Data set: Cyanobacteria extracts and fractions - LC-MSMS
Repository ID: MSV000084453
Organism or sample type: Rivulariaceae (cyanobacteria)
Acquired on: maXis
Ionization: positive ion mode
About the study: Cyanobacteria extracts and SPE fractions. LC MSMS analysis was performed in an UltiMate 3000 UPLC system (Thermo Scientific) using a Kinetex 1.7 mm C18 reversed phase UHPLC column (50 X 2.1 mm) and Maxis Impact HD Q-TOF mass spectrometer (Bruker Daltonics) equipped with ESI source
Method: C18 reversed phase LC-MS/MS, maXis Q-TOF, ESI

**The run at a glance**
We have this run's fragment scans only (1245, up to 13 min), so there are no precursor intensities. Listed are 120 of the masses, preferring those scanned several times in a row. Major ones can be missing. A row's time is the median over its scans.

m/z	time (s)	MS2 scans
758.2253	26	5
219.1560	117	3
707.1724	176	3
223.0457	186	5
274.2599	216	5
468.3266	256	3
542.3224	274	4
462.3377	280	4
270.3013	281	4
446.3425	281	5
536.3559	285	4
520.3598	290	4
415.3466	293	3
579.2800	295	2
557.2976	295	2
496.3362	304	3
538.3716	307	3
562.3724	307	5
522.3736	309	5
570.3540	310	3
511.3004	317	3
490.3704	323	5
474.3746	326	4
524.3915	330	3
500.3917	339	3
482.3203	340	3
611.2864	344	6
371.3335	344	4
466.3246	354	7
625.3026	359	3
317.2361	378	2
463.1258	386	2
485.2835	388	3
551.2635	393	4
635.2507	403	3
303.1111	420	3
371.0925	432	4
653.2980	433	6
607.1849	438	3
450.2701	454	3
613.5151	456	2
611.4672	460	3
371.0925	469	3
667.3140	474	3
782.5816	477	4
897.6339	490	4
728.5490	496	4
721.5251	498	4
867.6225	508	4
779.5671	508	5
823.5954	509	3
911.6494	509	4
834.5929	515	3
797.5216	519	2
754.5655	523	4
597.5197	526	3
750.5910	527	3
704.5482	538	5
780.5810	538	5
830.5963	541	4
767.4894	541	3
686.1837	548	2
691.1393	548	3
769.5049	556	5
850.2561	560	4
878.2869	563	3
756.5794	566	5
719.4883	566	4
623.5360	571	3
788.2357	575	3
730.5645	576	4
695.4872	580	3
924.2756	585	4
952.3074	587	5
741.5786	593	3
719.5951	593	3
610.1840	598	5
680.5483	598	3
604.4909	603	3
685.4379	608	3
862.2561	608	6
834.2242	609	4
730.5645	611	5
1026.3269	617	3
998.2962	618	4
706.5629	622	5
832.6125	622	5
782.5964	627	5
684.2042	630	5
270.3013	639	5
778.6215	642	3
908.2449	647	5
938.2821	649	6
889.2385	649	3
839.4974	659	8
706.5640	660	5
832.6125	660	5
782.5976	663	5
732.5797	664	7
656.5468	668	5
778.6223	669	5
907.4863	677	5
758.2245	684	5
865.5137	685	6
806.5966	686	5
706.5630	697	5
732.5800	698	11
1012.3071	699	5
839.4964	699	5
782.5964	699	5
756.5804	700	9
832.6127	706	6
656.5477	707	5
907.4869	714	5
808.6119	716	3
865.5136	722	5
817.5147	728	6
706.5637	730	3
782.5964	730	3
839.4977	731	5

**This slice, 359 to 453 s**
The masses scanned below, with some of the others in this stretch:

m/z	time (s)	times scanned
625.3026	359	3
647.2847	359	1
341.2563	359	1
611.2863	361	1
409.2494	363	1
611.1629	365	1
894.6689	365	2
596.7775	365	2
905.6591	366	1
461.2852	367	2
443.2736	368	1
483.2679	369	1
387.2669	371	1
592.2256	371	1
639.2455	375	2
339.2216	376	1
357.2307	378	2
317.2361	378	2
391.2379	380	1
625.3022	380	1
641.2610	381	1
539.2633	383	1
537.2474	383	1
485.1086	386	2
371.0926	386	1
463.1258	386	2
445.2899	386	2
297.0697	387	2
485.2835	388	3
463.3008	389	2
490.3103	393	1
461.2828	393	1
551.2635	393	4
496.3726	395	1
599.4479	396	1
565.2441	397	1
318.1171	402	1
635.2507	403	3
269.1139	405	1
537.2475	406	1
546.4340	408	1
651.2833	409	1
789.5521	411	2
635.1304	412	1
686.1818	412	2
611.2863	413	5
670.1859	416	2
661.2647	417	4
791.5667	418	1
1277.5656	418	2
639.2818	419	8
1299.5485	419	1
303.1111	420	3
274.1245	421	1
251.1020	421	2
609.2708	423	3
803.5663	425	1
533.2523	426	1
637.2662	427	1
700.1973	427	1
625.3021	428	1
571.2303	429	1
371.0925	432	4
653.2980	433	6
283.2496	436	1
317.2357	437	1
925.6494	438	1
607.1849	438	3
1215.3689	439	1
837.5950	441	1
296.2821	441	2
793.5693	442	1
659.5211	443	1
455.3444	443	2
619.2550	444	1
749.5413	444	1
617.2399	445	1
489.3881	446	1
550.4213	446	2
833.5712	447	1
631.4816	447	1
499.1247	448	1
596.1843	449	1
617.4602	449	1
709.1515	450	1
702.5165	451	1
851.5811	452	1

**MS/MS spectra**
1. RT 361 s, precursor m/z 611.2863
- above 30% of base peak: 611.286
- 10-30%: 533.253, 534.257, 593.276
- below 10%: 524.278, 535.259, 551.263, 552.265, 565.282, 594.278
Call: Mass differences fit C2H4O2 to 551.263. Candidate ion formulas, none certain: C36H37F2N4O3+, score 0.25. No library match.

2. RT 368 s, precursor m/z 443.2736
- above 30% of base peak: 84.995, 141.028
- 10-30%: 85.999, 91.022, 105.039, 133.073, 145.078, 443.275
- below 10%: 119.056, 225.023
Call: Low-mass fragments fit 141.028 C5H5N2O3+. No formula scored well. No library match.

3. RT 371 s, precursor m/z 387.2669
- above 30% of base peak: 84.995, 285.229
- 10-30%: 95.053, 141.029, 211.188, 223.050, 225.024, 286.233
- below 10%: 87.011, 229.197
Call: Best ion formula, uncertain: C23H35N2O3+. Much of the strong signal is not assigned to this ion.

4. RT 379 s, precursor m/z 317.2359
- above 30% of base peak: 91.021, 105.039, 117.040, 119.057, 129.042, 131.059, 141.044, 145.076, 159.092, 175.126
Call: No formula scored well. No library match.

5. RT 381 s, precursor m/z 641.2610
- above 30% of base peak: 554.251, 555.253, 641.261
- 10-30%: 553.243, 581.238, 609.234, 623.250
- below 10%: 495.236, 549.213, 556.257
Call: Ion C35H37N4O8+, likely [M+H]+ of C35H36N4O8; structure open.

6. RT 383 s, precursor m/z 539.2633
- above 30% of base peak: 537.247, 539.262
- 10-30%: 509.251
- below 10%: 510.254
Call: Candidate ion formulas, none certain: C29H40NaO8+, score 0.21. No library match.

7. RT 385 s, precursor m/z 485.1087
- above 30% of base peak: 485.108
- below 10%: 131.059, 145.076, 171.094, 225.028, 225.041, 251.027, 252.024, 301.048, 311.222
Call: Best ion formula, uncertain: C22H22NaO11+. A better scan would help confirm this.

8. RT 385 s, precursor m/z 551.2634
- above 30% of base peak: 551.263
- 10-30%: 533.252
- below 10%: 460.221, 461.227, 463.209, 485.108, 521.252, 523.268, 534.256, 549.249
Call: Candidate ion formulas, none certain: C30H40NaO8+, score 0.42. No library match.

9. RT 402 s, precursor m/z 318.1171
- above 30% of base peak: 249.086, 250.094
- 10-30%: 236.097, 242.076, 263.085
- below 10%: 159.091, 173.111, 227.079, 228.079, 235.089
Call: Reads as metal adduct ion.

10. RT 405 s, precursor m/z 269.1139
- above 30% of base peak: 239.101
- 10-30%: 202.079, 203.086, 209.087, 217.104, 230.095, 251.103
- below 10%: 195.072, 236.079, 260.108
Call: Mass differences fit H2O to 251.103, CH2O to 239.101. Candidate ion formulas, none certain: C12H17N2O5+, score 0.42. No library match.

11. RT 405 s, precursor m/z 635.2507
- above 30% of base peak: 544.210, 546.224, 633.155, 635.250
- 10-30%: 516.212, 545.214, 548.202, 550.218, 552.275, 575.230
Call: Best ion formula, uncertain: C33H40NaO11+.
Assigned peaks:
575.230 = C33H35O9+
635.250 = C33H40NaO11+ (precursor)

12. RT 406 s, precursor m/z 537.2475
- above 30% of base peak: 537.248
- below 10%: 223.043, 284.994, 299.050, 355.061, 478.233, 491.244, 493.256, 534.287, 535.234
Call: Mass differences fit CO2 to 493.256. No formula scored well. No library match.

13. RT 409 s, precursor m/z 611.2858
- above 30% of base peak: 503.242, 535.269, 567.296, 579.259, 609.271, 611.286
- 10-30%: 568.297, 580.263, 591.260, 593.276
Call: Ion C35H39N4O6+, likely [M+H]+ of C35H38N4O6; structure open.
Assigned peaks:
535.269 = C33H35N4O3+ loss of C2H4O3
567.296 = C34H39N4O4+ loss of CO2
579.259 = C34H35N4O5+ loss of CH4O
593.276 = C35H37N4O5+ loss of H2O
611.286 = C35H39N4O6+ (precursor)

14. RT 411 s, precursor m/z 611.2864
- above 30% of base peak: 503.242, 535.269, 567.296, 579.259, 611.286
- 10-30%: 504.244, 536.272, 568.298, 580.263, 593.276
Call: Ion C35H39N4O6+, likely [M+H]+ of C35H38N4O6; structure open.
Assigned peaks:
535.269 = C33H35N4O3+ loss of C2H4O3
567.296 = C34H39N4O4+ loss of CO2
579.259 = C34H35N4O5+ loss of CH4O
593.276 = C35H37N4O5+ loss of H2O
611.286 = C35H39N4O6+ (precursor)

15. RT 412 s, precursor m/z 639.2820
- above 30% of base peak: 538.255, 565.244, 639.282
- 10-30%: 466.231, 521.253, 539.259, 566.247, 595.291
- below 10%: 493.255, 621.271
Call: Candidate ion formulas, none certain: C28H48O14P+, score 0.62; C33H44NaO11+, score 0.09. The first would be C28H47O14P as [M+H]+. If C28H48O14P+: fragment formulas: 621.271 C28H46O13P+, 521.253 C24H42O10P+, 493.255 C23H42O9P+. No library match.

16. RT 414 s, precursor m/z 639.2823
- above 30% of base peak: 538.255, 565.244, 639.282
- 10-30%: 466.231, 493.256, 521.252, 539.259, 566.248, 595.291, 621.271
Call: Candidate ion formulas, none certain: C28H48O14P+, score 0.70. The first would be C28H47O14P as [M+H]+. If C28H48O14P+: assigned product ions: 621.271 C28H46O13P+, 521.252 C24H42O10P+, 493.256 C23H42O9P+. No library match.

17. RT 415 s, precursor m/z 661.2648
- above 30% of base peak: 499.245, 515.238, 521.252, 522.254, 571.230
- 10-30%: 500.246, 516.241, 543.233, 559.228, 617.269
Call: Mass differences fit CO2 to 617.269. Candidate ion formulas, none certain: C32H41N2O13+, score 0.26. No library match.

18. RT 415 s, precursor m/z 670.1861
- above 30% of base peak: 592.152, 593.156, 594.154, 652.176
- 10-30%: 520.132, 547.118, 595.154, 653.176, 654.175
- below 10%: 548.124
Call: Candidate ion formulas, none certain: C25H36NO20+, score 0.57. The first would be C25H35NO20 as [M+H]+. If C25H36NO20+: fragment formulas: 652.176 C25H34NO19+, 595.154 C23H31O18+, 594.154 C19H32NO20+, 592.152 C23H30NO17+, 548.124 C21H26NO16+. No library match.

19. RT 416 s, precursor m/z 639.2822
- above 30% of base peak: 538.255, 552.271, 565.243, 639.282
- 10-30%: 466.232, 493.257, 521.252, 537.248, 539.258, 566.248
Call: Candidate ion formulas, none certain: C28H48O14P+, score 0.69. The first would be C28H47O14P as [M+H]+. If C28H48O14P+: assigned ions: 565.243 C25H42O12P+, 537.248 C24H42O11P+, 521.252 C24H42O10P+, 493.257 C23H42O9P+. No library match.

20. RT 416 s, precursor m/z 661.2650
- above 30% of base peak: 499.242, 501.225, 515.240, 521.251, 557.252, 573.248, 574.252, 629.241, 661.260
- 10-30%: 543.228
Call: No formula scored well. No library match.

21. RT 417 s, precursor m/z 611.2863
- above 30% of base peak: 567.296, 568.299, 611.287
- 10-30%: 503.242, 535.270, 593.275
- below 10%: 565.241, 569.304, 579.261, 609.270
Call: Ion C35H39N4O6+, likely [M+H]+ of C35H38N4O6; structure open. Class: Tetrapyrroles and derivatives.
Assigned peaks:
535.270 = C33H35N4O3+ loss of C2H4O3
565.241 = C33H33N4O5+ loss of C2H6O
567.296 = C34H39N4O4+ loss of CO2
579.261 = C34H35N4O5+ loss of CH4O
593.275 = C35H37N4O5+ loss of H2O
611.287 = C35H39N4O6+ (precursor)
Structure candidates for C35H38N4O6 [M+H]+, most likely first:
CCC1c2cc3[nH]c4c(c3C)C(=O)C(C(=O)O)c4c3nc(cc4[nH]c(cc(n2)C1C)c(C(C)=O)c4C)C(C)C3CCC(=O)OC: 23%
none of these: 77%

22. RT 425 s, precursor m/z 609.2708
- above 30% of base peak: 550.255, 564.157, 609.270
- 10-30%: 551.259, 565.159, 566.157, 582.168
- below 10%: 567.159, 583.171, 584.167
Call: Best ion formula, uncertain: C32H42NaO10+.

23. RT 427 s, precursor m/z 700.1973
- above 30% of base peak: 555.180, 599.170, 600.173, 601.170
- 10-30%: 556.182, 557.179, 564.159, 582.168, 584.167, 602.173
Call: Candidate ion formulas, none certain: C26H38NO21+, score 0.39. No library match.

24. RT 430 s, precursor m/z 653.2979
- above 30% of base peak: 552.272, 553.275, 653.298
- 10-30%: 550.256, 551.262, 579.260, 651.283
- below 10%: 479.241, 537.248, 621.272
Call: Ion C37H41N4O7+, likely [M+H]+ of C37H40N4O7; structure open.

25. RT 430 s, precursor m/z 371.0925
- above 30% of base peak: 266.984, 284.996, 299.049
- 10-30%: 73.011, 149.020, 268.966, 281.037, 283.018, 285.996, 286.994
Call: Likely iron adduct ion: FeC14H23N2O6+. A better scan would help confirm this.

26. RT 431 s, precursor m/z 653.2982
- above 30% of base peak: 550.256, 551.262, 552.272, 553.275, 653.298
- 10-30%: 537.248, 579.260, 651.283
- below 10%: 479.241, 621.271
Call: Ion C37H41N4O7+, likely [M+H]+ of C37H40N4O7; structure open.

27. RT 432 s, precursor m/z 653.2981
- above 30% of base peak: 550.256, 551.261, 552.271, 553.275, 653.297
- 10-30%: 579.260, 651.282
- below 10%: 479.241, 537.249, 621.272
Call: Ion C37H41N4O7+, likely [M+H]+ of C37H40N4O7; structure open.

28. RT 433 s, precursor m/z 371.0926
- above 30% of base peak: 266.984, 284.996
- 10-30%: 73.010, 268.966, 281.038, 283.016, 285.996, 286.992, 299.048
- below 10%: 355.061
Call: Likely iron adduct ion: FeC14H23N2O6+. A better scan would help confirm this.

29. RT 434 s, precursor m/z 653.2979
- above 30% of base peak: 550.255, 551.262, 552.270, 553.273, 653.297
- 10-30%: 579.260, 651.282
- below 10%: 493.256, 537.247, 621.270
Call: Ion C37H41N4O7+, likely [M+H]+ of C37H40N4O7; structure open.

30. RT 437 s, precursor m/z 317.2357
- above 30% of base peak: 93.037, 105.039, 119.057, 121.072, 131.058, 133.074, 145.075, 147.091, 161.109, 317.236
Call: Low-mass fragments fit 147.091 C9H11N2+. No formula scored well. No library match.

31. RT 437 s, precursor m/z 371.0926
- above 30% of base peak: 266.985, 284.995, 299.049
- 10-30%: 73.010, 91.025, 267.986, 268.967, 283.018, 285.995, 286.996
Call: Likely iron adduct ion: FeC14H23N2O6+. A better scan would help confirm this.

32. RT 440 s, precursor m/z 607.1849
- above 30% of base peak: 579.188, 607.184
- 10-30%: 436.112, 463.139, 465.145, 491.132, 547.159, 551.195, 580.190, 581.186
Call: Mass differences fit CO to 579.188, C2H4O2 to 547.159. No formula scored well. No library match.

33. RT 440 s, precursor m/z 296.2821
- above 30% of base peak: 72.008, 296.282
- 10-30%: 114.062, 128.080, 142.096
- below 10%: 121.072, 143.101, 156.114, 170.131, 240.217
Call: Mass differences fit C4H8 to 240.217. Low-mass fragments fit 72.008 C2H2NO2+. No formula scored well. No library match.

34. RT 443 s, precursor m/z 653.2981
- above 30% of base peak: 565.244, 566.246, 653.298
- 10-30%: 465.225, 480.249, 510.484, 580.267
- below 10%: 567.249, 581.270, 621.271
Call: Best ion formula, uncertain: C37H41N4O7+. A better scan would help confirm this.
Assigned peaks:
565.244 = C33H33N4O5+ loss of C4H8O2
580.267 = C36H38NO6+ loss of CH3N3O
621.271 = C36H37N4O6+ loss of CH4O
653.298 = C37H41N4O7+ (precursor)

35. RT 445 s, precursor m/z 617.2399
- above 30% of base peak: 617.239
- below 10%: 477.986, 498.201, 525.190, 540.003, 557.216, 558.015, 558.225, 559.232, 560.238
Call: Mass differences fit C2H4O2 to 557.216. No formula scored well. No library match.

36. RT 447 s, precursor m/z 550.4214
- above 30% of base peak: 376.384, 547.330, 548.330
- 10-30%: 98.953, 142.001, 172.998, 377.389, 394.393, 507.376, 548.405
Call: No formula scored well. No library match.

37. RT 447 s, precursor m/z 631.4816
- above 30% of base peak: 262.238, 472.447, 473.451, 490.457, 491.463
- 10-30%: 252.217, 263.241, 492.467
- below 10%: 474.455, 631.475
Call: Best ion formula, uncertain: C34H68N2O6P+.
Assigned peaks:
262.238 = C14H32NO3+
490.457 = C32H60NO2+ loss of C2H8NO4P

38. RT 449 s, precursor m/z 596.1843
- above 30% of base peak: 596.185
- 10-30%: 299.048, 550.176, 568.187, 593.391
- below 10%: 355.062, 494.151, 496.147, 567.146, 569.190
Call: Mass differences fit CO to 568.187, CH2O2 to 550.176. No formula scored well. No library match.

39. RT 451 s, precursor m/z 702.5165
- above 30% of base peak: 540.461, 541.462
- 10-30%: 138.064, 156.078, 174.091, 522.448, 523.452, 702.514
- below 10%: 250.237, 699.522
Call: Mass differences fit C6H10O5 to 540.461, C6H12O6 to 522.448. No formula scored well. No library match.

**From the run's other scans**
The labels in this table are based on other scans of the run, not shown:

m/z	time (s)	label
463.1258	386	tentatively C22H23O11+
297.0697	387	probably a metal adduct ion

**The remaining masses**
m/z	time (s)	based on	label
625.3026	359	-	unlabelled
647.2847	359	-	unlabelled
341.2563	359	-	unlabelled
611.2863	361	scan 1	unlabelled
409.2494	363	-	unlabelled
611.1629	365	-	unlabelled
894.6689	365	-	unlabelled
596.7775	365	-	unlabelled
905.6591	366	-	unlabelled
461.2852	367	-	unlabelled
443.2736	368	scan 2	unlabelled
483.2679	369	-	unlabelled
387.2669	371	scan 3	tentatively C23H35N2O3+ (the spectrum may be mixed)
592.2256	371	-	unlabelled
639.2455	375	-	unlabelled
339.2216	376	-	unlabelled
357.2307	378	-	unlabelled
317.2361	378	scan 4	unlabelled
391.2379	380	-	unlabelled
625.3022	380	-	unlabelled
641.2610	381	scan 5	probably C35H36N4O8 [M+H]+
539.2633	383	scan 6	unlabelled
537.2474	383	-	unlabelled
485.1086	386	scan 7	tentatively C22H22NaO11+
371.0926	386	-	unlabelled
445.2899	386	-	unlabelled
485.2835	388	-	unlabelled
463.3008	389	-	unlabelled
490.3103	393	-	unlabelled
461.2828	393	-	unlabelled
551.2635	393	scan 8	unlabelled
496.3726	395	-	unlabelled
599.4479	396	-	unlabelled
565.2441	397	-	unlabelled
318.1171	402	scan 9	probably a metal adduct ion
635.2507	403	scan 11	tentatively C33H40NaO11+
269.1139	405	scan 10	unlabelled
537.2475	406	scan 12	unlabelled
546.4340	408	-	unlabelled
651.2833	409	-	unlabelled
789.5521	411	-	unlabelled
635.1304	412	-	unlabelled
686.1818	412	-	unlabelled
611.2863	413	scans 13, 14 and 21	probably C35H38N4O6 [M+H]+
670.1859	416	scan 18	unlabelled
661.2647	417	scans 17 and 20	unlabelled
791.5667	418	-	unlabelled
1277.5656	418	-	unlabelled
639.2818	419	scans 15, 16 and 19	unlabelled
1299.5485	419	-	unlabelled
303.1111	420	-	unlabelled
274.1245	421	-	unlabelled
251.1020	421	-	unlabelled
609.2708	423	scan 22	tentatively C32H42NaO10+
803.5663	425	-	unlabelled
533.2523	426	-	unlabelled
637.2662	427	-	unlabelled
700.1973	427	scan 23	unlabelled
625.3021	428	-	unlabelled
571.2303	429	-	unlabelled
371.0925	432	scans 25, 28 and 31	probably an iron adduct ion
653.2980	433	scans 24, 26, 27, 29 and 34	probably C37H40N4O7 [M+H]+
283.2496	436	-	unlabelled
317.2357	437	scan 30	unlabelled
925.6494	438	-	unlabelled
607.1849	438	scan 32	unlabelled
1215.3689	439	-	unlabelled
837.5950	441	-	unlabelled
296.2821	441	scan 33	unlabelled
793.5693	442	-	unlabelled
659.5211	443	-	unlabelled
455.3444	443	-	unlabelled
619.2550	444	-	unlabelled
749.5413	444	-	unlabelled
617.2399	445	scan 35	unlabelled
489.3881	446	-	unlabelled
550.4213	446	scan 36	unlabelled
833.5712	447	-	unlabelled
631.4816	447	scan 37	tentatively C34H68N2O6P+
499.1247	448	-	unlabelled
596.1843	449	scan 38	unlabelled
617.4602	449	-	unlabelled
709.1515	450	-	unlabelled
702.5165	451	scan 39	unlabelled
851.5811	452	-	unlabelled